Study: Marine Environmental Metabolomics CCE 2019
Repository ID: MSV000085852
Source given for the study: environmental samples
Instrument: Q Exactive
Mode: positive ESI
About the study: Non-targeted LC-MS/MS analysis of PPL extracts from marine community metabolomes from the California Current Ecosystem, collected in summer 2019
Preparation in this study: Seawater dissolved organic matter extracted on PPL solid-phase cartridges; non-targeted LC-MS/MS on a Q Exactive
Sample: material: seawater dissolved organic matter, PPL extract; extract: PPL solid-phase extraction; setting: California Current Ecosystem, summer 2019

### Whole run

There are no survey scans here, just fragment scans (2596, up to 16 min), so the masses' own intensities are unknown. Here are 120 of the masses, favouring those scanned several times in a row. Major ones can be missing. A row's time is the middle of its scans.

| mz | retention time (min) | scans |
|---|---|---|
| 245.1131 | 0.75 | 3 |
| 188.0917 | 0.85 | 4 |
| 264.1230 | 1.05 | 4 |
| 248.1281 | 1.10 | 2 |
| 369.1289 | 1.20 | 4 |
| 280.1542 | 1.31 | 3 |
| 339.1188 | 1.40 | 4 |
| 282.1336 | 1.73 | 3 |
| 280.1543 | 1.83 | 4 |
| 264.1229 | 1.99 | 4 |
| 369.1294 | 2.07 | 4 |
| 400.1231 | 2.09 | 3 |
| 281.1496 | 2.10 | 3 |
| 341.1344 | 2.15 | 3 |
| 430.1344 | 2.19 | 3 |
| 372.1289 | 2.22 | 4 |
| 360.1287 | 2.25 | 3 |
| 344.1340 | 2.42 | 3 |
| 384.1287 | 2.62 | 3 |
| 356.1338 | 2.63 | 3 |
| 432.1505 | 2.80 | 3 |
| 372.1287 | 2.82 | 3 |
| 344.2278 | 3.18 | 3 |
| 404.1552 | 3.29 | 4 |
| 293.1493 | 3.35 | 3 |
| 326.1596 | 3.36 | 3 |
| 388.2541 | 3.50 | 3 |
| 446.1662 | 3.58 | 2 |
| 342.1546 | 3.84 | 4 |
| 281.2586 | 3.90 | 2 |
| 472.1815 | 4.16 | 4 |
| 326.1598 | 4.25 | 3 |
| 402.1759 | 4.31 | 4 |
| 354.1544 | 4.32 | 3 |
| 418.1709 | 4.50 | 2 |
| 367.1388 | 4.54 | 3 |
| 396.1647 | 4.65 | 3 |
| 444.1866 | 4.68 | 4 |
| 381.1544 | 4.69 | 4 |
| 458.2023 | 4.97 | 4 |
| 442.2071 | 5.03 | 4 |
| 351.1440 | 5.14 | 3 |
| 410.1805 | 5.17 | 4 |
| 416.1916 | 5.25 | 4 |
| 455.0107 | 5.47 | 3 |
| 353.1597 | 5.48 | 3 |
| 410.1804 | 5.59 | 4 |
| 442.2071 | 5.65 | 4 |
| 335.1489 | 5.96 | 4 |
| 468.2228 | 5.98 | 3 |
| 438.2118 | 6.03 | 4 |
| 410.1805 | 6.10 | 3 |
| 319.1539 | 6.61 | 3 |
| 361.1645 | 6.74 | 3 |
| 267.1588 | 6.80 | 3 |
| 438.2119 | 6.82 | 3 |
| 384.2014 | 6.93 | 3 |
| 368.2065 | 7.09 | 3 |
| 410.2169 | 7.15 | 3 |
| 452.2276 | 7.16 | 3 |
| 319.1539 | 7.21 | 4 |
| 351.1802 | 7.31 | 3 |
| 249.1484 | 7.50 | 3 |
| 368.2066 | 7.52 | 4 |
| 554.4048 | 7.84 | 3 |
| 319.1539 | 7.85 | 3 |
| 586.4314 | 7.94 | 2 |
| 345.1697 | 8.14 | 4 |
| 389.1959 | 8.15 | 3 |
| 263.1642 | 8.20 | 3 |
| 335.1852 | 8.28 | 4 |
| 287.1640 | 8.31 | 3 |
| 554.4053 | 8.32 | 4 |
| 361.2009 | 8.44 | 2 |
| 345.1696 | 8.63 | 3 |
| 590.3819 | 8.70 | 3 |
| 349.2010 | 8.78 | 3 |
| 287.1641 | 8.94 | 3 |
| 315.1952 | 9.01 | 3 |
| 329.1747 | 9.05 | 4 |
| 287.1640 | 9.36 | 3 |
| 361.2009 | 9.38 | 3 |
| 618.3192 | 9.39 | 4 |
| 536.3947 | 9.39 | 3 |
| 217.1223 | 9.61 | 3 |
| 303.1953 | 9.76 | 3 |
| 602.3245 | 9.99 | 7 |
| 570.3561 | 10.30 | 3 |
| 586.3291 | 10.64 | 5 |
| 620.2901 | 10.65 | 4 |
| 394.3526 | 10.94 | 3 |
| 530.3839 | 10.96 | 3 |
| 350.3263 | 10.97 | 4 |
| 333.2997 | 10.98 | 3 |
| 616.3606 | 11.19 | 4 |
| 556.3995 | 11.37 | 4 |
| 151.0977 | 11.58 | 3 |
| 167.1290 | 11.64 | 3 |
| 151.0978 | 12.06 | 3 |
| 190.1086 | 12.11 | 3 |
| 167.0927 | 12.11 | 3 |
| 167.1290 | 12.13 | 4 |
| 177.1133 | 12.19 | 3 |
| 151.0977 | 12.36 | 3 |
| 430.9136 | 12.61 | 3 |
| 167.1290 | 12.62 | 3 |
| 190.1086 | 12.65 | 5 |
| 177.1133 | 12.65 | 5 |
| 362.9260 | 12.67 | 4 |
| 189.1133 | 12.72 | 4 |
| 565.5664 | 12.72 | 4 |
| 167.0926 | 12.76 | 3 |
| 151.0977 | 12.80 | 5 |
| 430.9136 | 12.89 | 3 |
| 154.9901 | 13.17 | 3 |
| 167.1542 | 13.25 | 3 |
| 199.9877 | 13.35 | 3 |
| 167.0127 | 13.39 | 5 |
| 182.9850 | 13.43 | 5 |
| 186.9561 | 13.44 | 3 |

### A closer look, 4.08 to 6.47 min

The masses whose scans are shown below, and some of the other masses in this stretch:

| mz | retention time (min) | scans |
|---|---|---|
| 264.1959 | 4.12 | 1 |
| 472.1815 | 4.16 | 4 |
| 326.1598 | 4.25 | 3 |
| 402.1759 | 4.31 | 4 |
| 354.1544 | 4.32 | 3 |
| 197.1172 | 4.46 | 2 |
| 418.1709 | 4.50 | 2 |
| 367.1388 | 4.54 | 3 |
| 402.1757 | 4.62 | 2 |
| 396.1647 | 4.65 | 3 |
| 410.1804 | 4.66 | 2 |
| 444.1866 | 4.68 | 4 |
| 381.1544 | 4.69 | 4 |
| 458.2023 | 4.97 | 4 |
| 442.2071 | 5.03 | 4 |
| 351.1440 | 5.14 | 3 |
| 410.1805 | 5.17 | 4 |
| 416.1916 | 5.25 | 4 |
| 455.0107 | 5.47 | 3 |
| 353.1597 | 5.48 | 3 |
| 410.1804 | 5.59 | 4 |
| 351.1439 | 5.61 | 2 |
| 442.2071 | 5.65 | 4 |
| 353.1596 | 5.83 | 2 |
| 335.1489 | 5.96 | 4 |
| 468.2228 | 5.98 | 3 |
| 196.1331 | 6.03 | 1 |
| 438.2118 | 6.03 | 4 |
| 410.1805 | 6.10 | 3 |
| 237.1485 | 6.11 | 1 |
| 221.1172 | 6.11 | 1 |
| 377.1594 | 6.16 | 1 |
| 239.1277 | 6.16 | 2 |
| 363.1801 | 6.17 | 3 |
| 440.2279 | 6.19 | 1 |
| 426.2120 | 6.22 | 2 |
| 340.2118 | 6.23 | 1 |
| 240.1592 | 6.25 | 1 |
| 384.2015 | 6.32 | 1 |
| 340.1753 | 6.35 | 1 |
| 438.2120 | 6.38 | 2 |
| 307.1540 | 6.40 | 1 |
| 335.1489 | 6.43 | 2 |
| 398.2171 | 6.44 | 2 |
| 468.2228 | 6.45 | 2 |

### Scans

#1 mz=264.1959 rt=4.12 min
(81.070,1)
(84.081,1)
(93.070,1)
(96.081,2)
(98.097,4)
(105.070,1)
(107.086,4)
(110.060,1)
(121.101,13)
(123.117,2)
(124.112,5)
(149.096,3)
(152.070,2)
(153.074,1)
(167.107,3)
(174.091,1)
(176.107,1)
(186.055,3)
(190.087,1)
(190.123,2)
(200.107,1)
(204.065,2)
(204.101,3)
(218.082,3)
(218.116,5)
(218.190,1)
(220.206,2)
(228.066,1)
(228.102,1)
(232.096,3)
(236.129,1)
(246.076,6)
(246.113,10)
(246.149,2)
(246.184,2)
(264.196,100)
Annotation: Ion formula probably C16H26NO2+. This ion alone may not settle the call. Confidence 0.69.
Fragment ions:
264.196 C16H26NO2+ precursor
220.206 C15H26N+ (loss of CO2)
218.190 C15H24N+ (loss of CH2O2)
190.123 C12H16NO+ (loss of C4H10O)
176.107 C11H14NO+ (loss of C5H12O)
167.107 C10H15O2+ (loss of C6H11N)
152.070 C8H10NO2+
149.096 C10H13O+
124.112 C8H14N+
123.117 C9H15+
121.101 C9H13+
110.060 C6H8NO+
107.086 C8H11+
105.070 C8H9+
98.097 C6H12N+
96.081 C6H10N+
93.070 C7H9+
84.081 C5H10N+
81.070 C6H9+

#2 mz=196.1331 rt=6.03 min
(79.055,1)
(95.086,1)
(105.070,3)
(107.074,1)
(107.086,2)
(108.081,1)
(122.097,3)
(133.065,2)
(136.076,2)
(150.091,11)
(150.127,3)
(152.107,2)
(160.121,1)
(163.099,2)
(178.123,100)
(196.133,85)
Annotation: The ion is C11H18NO2+. Confidence 1.00.
Fragment ions:
196.133 C11H18NO2+ precursor
178.123 C11H16NO+ (loss of H2O)
150.091 C9H12NO+ (loss of C2H6O)

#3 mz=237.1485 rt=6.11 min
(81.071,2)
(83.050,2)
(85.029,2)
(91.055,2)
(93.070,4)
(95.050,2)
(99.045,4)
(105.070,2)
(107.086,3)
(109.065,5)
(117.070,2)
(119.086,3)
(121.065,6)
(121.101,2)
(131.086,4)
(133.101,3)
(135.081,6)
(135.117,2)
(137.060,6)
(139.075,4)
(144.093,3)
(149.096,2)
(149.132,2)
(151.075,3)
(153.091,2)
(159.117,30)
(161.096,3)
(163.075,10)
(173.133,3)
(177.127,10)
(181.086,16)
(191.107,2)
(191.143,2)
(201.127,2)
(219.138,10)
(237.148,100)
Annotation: Likely formula C14H20O3 ([M+H]+, ion C14H21O3+). Confidence 0.90.
Fragment ions:
237.148 C14H21O3+ precursor
219.138 C14H19O2+ (loss of H2O)
201.127 C14H17O+ (loss of 2 H2O)
191.143 C13H19O+ (loss of CH2O2)
191.107 C12H15O2+ (loss of C2H6O)
181.086 C10H13O3+ (loss of C4H8)
177.127 C12H17O+ (loss of C2H4O2)
173.133 C13H17+ (loss of CH2O2 + H2O)
163.075 C10H11O2+ (loss of C4H10O)
161.096 C11H13O+ (loss of C3H8O2)
159.117 C12H15+ (loss of C2H6O3)
153.091 C9H13O2+ (loss of C5H8O)
151.075 C9H11O2+ (loss of C5H10O)
149.132 C11H17+ (loss of C3H4O3)
149.096 C10H13O+ (loss of C4H8O2)
139.075 C8H11O2+ (loss of C6H10O)
137.060 C8H9O2+
135.117 C10H15+
135.081 C9H11O+
131.086 C10H11+
121.101 C9H13+
121.065 C8H9O+
119.086 C9H11+
117.070 C9H9+
109.065 C7H9O+
107.086 C8H11+
105.070 C8H9+
99.045 C5H7O2+
95.050 C6H7O+
93.070 C7H9+
91.055 C7H7+
85.029 C4H5O2+
83.050 C5H7O+
81.071 C6H9+

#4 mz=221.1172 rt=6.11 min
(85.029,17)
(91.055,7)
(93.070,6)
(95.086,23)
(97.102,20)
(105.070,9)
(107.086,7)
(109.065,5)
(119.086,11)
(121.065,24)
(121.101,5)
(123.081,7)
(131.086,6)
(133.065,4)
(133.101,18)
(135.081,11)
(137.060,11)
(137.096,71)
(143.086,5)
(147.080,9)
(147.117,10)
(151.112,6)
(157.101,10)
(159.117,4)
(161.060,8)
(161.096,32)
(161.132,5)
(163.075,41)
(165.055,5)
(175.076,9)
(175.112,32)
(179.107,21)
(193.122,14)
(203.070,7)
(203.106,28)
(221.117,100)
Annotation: The ion is C13H17O3+. Confidence 1.00.
Fragment ions:
221.117 C13H17O3+ precursor
193.122 C12H17O2+ (loss of CO)
179.107 C11H15O2+ (loss of C2H2O)
175.112 C12H15O+ (loss of CH2O2)
175.076 C11H11O2+ (loss of C2H6O)
165.055 C9H9O3+ (loss of C4H8)
163.075 C10H11O2+ (loss of C3H6O)
161.096 C11H13O+ (loss of C2H4O2)
161.060 C10H9O2+ (loss of C3H8O)
159.117 C12H15+ (loss of CH2O3)
151.112 C10H15O+ (loss of C3H2O2)
147.117 C11H15+ (loss of C2H2O3)
147.080 C10H11O+ (loss of C3H6O2)
143.086 C11H11+ (loss of C2H6O3)
137.096 C9H13O+ (loss of C4H4O2)
137.060 C8H9O2+ (loss of C5H8O)
135.081 C9H11O+ (loss of C4H6O2)
133.065 C9H9O+ (loss of C4H8O2)
131.086 C10H11+ (loss of C3H6O3)
123.081 C8H11O+ (loss of C5H6O2)
121.101 C9H13+
121.065 C8H9O+
119.086 C9H11+
109.065 C7H9O+
107.086 C8H11+
105.070 C8H9+
97.102 C7H13+
95.086 C7H11+
93.070 C7H9+
91.055 C7H7+
85.029 C4H5O2+

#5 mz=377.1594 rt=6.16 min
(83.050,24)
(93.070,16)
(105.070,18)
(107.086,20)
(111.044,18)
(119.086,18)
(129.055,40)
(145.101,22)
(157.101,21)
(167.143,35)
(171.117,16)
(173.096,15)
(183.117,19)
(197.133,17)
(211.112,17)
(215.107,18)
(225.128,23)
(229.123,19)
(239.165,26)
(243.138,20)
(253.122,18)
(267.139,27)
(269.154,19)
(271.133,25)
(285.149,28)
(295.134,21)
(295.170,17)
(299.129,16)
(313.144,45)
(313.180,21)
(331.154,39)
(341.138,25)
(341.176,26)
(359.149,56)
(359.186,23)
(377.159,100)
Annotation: The ion is C20H25O7+. Confidence 1.00.
Fragment ions:
377.159 C20H25O7+ precursor
359.149 C20H23O6+ (loss of H2O)
341.138 C20H21O5+ (loss of 2 H2O)
331.154 C19H23O5+ (loss of CH2O2)
313.144 C19H21O4+ (loss of CH2O2 + H2O)
299.129 C18H19O4+ (loss of C2H6O3)
295.134 C19H19O3+
285.149 C18H21O3+ (loss of C2H4O4)
271.133 C17H19O3+
269.154 C18H21O2+
267.139 C18H19O2+
253.122 C17H17O2+
243.138 C16H19O2+
229.123 C15H17O2+
225.128 C16H17O+
215.107 C14H15O2+
211.112 C15H15O+
197.133 C15H17+
183.117 C14H15+
173.096 C12H13O+
171.117 C13H15+
167.143 C11H19O+
129.055 C6H9O3+
119.086 C9H11+
111.044 C6H7O2+
107.086 C8H11+
105.070 C8H9+
93.070 C7H9+
83.050 C5H7O+

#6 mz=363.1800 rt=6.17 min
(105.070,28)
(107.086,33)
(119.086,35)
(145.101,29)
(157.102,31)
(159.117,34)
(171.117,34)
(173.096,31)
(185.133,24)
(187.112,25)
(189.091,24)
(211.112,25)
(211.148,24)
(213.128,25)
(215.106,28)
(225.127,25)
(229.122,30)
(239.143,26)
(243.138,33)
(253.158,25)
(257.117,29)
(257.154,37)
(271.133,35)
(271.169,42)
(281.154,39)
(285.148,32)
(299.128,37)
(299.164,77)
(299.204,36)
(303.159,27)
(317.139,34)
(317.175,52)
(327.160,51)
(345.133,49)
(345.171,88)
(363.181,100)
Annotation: The ion is C20H27O6+. Confidence 1.00.
Fragment ions:
363.181 C20H27O6+ precursor
345.171 C20H25O5+ (loss of H2O)
327.160 C20H23O4+ (loss of 2 H2O)
317.175 C19H25O4+ (loss of CH2O2)
317.139 C18H21O5+ (loss of C2H6O)
303.159 C18H23O4+ (loss of C2H4O2)
299.164 C19H23O3+ (loss of CH2O2 + H2O)
299.128 C18H19O4+
285.148 C18H21O3+ (loss of C2H6O3)
281.154 C19H21O2+
271.169 C18H23O2+ (loss of C2H4O4)
271.133 C17H19O3+ (loss of C3H8O3)
257.154 C17H21O2+
243.138 C16H19O2+
229.122 C15H17O2+
225.127 C16H17O+
213.128 C15H17O+
211.148 C16H19+
211.112 C15H15O+
189.091 C12H13O2+
187.112 C13H15O+
185.133 C14H17+
173.096 C12H13O+
171.117 C13H15+
159.117 C12H15+
119.086 C9H11+
107.086 C8H11+
105.070 C8H9+

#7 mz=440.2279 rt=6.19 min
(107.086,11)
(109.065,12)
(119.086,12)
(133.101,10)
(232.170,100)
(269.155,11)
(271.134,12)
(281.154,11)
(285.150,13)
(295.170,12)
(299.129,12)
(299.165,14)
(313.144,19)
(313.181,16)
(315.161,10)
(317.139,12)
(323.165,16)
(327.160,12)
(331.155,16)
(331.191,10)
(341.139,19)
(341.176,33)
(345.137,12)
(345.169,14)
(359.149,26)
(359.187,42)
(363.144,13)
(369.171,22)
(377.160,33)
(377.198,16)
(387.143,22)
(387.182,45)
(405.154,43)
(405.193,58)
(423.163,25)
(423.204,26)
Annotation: The ion is C22H34NO8+. Confidence 0.99.
Fragment ions:
423.204 C22H31O8+ (loss of NH3)
405.193 C22H29O7+ (loss of H2O + NH3)
387.182 C22H27O6+ (loss of 2 H2O + NH3)
377.198 C21H29O6+ (loss of CH5NO2)
377.160 C20H25O7+
369.171 C22H25O5+
363.144 C19H23O7+
359.187 C21H27O5+
341.176 C21H25O4+
341.139 C20H21O5+
331.191 C20H27O4+
331.155 C19H23O5+
327.160 C20H23O4+
323.165 C21H23O3+
315.161 C19H23O4+
313.181 C20H25O3+
313.144 C19H21O4+
299.165 C19H23O3+
295.170 C20H23O2+
281.154 C19H21O2+
232.170 C15H22NO+
119.086 C9H11+
109.065 C7H9O+
107.086 C8H11+

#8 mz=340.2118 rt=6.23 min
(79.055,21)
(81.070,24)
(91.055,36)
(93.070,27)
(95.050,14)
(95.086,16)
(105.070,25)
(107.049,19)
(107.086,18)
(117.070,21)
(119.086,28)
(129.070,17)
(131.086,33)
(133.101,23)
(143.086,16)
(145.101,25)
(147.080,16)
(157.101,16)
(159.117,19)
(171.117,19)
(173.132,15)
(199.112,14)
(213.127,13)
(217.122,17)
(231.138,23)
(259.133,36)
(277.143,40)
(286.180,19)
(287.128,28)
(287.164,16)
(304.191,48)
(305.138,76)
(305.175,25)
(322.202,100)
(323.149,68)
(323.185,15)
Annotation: The ion is C18H30NO5+. Confidence 0.99.
Fragment ions:
323.185 C18H27O5+ (loss of NH3)
322.202 C18H28NO4+ (loss of H2O)
305.175 C18H25O4+ (loss of H2O + NH3)
304.191 C18H26NO3+ (loss of 2 H2O)
277.143 C16H21O4+
259.133 C16H19O3+
231.138 C15H19O2+
213.127 C15H17O+
173.132 C13H17+
171.117 C13H15+
159.117 C12H15+
147.080 C10H11O+
143.086 C11H11+
131.086 C10H11+
129.070 C10H9+
119.086 C9H11+
117.070 C9H9+
107.086 C8H11+
107.049 C7H7O+
105.070 C8H9+
95.086 C7H11+
95.050 C6H7O+
93.070 C7H9+
91.055 C7H7+
81.070 C6H9+
79.055 C6H7+

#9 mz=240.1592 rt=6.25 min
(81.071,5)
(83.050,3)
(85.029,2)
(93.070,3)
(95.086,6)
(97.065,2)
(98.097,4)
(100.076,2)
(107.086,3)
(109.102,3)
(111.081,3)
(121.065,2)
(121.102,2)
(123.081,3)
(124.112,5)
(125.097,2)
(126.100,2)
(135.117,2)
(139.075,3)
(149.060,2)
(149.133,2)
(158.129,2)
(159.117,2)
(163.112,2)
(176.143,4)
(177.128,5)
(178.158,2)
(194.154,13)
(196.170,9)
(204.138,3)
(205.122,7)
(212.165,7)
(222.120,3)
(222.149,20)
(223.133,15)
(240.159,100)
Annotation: The ion is C13H22NO3+. Confidence 1.00.
Fragment ions:
240.159 C13H22NO3+ precursor
223.133 C13H19O3+ (loss of NH3)
222.149 C13H20NO2+ (loss of H2O)
212.165 C12H22NO2+ (loss of CO)
205.122 C13H17O2+ (loss of H2O + NH3)
204.138 C13H18NO+ (loss of 2 H2O)
196.170 C12H22NO+ (loss of CO2)
194.154 C12H20NO+ (loss of CH2O2)
177.128 C12H17O+ (loss of CH5NO2)
176.143 C12H18N+ (loss of CH2O2 + H2O)
163.112 C11H15O+ (loss of C2H7NO2)
159.117 C12H15+
149.133 C11H17+ (loss of C2H5NO3)
139.075 C8H11O2+
135.117 C10H15+
125.097 C8H13O+
124.112 C8H14N+
123.081 C8H11O+
121.102 C9H13+
121.065 C8H9O+
111.081 C7H11O+
109.102 C8H13+
107.086 C8H11+
100.076 C5H10NO+
98.097 C6H12N+
97.065 C6H9O+
95.086 C7H11+
93.070 C7H9+
85.029 C4H5O2+
83.050 C5H7O+
81.071 C6H9+

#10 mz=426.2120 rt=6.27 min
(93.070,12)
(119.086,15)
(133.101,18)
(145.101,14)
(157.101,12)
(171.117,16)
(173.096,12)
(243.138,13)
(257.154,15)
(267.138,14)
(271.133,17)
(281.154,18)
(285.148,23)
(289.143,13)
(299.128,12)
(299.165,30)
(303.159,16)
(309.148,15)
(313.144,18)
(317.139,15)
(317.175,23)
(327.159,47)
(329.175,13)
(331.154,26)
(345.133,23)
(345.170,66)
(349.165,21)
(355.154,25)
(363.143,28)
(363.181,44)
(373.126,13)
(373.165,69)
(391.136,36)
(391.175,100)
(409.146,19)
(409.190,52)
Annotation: Likely formula C21H28O8 ([M+NH4]+, ion C21H32NO8+). Confidence 0.95.
Fragment ions:
391.175 C21H27O7+ (loss of H2O + NH3)
373.165 C21H25O6+ (loss of 2 H2O + NH3)
363.181 C20H27O6+ (loss of CH5NO2)
349.165 C19H25O6+ (loss of C2H7NO2)
345.170 C20H25O5+
331.154 C19H23O5+
329.175 C20H25O4+
327.159 C20H23O4+
317.175 C19H25O4+
317.139 C18H21O5+
313.144 C19H21O4+
309.148 C20H21O3+
303.159 C18H23O4+
299.165 C19H23O3+
299.128 C18H19O4+
289.143 C17H21O4+
285.148 C18H21O3+
281.154 C19H21O2+
267.138 C18H19O2+
257.154 C17H21O2+
173.096 C12H13O+
171.117 C13H15+
119.086 C9H11+
93.070 C7H9+

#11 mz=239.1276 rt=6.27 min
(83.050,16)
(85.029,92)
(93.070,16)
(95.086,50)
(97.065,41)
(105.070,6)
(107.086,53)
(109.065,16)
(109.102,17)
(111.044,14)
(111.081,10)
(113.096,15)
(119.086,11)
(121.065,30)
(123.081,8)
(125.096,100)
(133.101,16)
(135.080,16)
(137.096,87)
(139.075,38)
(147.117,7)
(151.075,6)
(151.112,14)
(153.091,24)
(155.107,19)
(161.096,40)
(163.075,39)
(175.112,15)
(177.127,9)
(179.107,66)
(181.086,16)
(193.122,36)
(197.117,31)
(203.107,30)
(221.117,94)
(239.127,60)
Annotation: Likely formula C13H18O4 ([M+H]+, ion C13H19O4+). Confidence 0.96.
Fragment ions:
239.127 C13H19O4+ precursor
221.117 C13H17O3+ (loss of H2O)
203.107 C13H15O2+ (loss of 2 H2O)
197.117 C11H17O3+ (loss of C2H2O)
193.122 C12H17O2+ (loss of CH2O2)
181.086 C10H13O3+ (loss of C3H6O)
179.107 C11H15O2+ (loss of C2H4O2)
177.127 C12H17O+ (loss of CH2O3)
175.112 C12H15O+ (loss of CH2O2 + H2O)
163.075 C10H11O2+ (loss of C3H8O2)
161.096 C11H13O+ (loss of C2H6O3)
155.107 C9H15O2+ (loss of C4H4O2)
153.091 C9H13O2+ (loss of C4H6O2)
151.112 C10H15O+ (loss of C3H4O3)
151.075 C9H11O2+ (loss of C4H8O2)
147.117 C11H15+ (loss of C2H4O4)
139.075 C8H11O2+
137.096 C9H13O+
135.080 C9H11O+
125.096 C8H13O+
123.081 C8H11O+
121.065 C8H9O+
119.086 C9H11+
113.096 C7H13O+
111.081 C7H11O+
111.044 C6H7O2+
109.102 C8H13+
109.065 C7H9O+
107.086 C8H11+
105.070 C8H9+
97.065 C6H9O+
95.086 C7H11+
93.070 C7H9+
85.029 C4H5O2+
83.050 C5H7O+

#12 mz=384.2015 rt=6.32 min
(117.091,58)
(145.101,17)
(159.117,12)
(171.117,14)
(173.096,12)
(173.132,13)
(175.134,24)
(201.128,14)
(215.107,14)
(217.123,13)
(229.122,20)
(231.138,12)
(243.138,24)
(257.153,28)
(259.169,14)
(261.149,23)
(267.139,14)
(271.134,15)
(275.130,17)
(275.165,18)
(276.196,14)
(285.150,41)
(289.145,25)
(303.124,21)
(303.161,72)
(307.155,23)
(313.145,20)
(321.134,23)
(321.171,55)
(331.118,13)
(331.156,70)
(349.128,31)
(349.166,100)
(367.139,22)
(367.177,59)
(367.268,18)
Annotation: Likely formula C19H26O7 ([M+NH4]+, ion C19H30NO7+). Confidence 0.96.
Fragment ions:
367.177 C19H27O7+ (loss of NH3)
349.166 C19H25O6+ (loss of H2O + NH3)
331.156 C19H23O5+ (loss of 2 H2O + NH3)
321.171 C18H25O5+ (loss of CH5NO2)
321.134 C17H21O6+
313.145 C19H21O4+
307.155 C17H23O5+ (loss of C2H7NO2)
303.161 C18H23O4+
303.124 C17H19O5+
289.145 C17H21O4+
285.150 C18H21O3+
275.165 C17H23O3+
275.130 C16H19O4+
271.134 C17H19O3+
267.139 C18H19O2+
261.149 C16H21O3+
259.169 C17H23O2+
243.138 C16H19O2+
231.138 C15H19O2+
217.123 C14H17O2+
201.128 C14H17O+
175.134 C9H19O3+
173.132 C13H17+
173.096 C12H13O+
171.117 C13H15+
159.117 C12H15+
117.091 C6H13O2+

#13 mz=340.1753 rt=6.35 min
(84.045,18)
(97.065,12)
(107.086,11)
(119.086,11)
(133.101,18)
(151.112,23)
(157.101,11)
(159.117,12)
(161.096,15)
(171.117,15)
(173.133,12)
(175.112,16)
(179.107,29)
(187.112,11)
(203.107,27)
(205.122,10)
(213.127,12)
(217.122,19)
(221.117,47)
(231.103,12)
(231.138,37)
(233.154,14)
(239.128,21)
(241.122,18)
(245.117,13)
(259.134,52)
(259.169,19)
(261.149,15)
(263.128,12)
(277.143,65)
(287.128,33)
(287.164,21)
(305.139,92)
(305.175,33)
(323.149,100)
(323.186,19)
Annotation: The ion is C17H26NO6+. Confidence 1.00.
Fragment ions:
323.149 C17H23O6+ (loss of NH3)
305.139 C17H21O5+ (loss of H2O + NH3)
287.128 C17H19O4+ (loss of 2 H2O + NH3)
277.143 C16H21O4+ (loss of CH5NO2)
263.128 C15H19O4+ (loss of C2H7NO2)
261.149 C16H21O3+ (loss of CH5NO3)
259.134 C16H19O3+
245.117 C15H17O3+
241.122 C16H17O2+
239.128 C13H19O4+
233.154 C15H21O2+
231.138 C15H19O2+
231.103 C14H15O3+
221.117 C13H17O3+
217.122 C14H17O2+
213.127 C15H17O+
205.122 C13H17O2+
203.107 C13H15O2+
187.112 C13H15O+
179.107 C11H15O2+
175.112 C12H15O+
173.133 C13H17+
171.117 C13H15+
161.096 C11H13O+
159.117 C12H15+
151.112 C10H15O+
119.086 C9H11+
107.086 C8H11+
97.065 C6H9O+

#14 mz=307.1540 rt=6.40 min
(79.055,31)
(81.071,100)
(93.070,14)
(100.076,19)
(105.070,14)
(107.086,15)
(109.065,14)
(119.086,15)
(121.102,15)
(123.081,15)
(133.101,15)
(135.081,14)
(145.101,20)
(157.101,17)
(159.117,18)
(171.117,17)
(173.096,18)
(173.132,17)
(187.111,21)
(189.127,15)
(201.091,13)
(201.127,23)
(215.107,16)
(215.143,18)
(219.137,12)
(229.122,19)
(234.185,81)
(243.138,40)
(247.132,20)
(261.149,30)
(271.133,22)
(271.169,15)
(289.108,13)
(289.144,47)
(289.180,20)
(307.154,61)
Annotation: The ion is C17H23O5+. Confidence 1.00.
Fragment ions:
307.154 C17H23O5+ precursor
289.144 C17H21O4+ (loss of H2O)
271.133 C17H19O3+ (loss of 2 H2O)
261.149 C16H21O3+ (loss of CH2O2)
243.138 C16H19O2+ (loss of CH2O2 + H2O)
229.122 C15H17O2+ (loss of C2H6O3)
215.143 C15H19O+ (loss of C2H4O4)
215.107 C14H15O2+ (loss of C3H8O3)
201.127 C14H17O+
201.091 C13H13O2+
189.127 C13H17O+
187.111 C13H15O+
173.132 C13H17+
173.096 C12H13O+
171.117 C13H15+
159.117 C12H15+
135.081 C9H11O+
123.081 C8H11O+
121.102 C9H13+
119.086 C9H11+
109.065 C7H9O+
107.086 C8H11+
105.070 C8H9+
93.070 C7H9+
81.071 C6H9+
79.055 C6H7+

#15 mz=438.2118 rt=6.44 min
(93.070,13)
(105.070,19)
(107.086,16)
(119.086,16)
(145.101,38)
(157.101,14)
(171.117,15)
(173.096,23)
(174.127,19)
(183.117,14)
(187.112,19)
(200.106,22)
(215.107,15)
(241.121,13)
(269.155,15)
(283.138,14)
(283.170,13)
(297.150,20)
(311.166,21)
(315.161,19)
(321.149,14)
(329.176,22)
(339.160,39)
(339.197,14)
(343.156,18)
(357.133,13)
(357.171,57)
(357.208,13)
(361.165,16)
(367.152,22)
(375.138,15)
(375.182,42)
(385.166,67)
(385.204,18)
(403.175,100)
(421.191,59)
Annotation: Likely formula C22H28O8 ([M+NH4]+, ion C22H32NO8+). Confidence 0.93.
Fragment ions:
403.175 C22H27O7+ (loss of H2O + NH3)
385.166 C22H25O6+ (loss of 2 H2O + NH3)
375.182 C21H27O6+ (loss of CH5NO2)
361.165 C20H25O6+ (loss of C2H7NO2)
357.171 C21H25O5+
343.156 C20H23O5+
339.160 C21H23O4+
329.176 C20H25O4+
321.149 C21H21O3+
315.161 C19H23O4+
311.166 C20H23O3+
297.150 C19H21O3+
283.170 C19H23O2+
269.155 C18H21O2+
215.107 C14H15O2+
187.112 C13H15O+
183.117 C14H15+
174.127 C12H16N+
173.096 C12H13O+
171.117 C13H15+
119.086 C9H11+
107.086 C8H11+
105.070 C8H9+
93.070 C7H9+

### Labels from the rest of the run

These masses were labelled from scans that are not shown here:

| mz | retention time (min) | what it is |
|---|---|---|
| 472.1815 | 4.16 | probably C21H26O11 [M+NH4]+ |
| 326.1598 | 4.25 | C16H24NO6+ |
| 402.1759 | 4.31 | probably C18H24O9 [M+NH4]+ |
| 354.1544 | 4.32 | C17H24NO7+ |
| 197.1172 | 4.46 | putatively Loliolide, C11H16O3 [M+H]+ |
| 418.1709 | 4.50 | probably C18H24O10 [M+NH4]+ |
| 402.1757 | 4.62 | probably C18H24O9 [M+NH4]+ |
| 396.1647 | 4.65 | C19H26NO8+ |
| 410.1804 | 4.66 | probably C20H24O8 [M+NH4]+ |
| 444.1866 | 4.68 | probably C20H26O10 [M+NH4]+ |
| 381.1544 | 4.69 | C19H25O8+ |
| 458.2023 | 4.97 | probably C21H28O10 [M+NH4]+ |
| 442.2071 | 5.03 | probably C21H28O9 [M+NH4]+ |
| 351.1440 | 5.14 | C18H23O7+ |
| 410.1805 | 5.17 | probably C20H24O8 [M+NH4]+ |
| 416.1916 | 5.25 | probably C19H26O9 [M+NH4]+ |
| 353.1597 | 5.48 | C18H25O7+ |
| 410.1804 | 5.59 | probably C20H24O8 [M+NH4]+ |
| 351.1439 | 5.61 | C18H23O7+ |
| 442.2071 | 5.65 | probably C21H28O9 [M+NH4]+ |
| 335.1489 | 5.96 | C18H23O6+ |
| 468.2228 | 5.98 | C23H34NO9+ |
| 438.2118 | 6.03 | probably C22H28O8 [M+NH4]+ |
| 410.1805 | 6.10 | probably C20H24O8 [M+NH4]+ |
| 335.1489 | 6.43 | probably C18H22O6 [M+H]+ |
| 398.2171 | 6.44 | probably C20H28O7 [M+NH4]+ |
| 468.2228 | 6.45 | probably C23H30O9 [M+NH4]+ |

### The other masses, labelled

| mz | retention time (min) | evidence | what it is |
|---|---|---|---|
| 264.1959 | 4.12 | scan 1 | tentatively C16H26NO2+ |
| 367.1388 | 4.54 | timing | probably [M+H-H2O]+ of the molecule that gives 402.1757 (C18H24O9) |
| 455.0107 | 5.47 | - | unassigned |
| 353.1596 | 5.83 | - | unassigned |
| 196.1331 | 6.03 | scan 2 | C11H18NO2+ |
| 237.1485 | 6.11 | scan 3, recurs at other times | probably C14H20O3 [M+H]+ (perhaps background, or a peak's tail) |
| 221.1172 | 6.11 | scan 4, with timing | probably [M+H-H2O]+ of the molecule that gives 239.1277 (C13H18O4) |
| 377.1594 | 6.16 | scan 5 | C20H25O7+ |
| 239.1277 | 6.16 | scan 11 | probably C13H18O4 [M+H]+ |
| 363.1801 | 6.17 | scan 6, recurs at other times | C20H27O6+ (perhaps background, or a peak's tail) |
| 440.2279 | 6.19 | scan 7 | C22H34NO8+ |
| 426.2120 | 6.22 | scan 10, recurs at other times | probably C21H28O8 [M+NH4]+ (perhaps background, or a peak's tail) |
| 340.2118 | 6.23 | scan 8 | C18H30NO5+ |
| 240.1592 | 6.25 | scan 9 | C13H22NO3+ |
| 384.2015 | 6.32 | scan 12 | probably C19H26O7 [M+NH4]+ |
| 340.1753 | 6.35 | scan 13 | C17H26NO6+ |
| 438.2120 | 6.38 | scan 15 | probably C22H28O8 [M+NH4]+ |
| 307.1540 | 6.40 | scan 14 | C17H23O5+ |

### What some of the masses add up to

- At 4.62 min, 2 masses probably come from one molecule, C18H24O9: 402.1757 [M+NH4]+ and 367.1388 [M+H-H2O]+.
- At 6.16 min, 2 masses probably come from one molecule, C13H18O4: 239.1277 [M+H]+ and 221.1172 [M+H-H2O]+.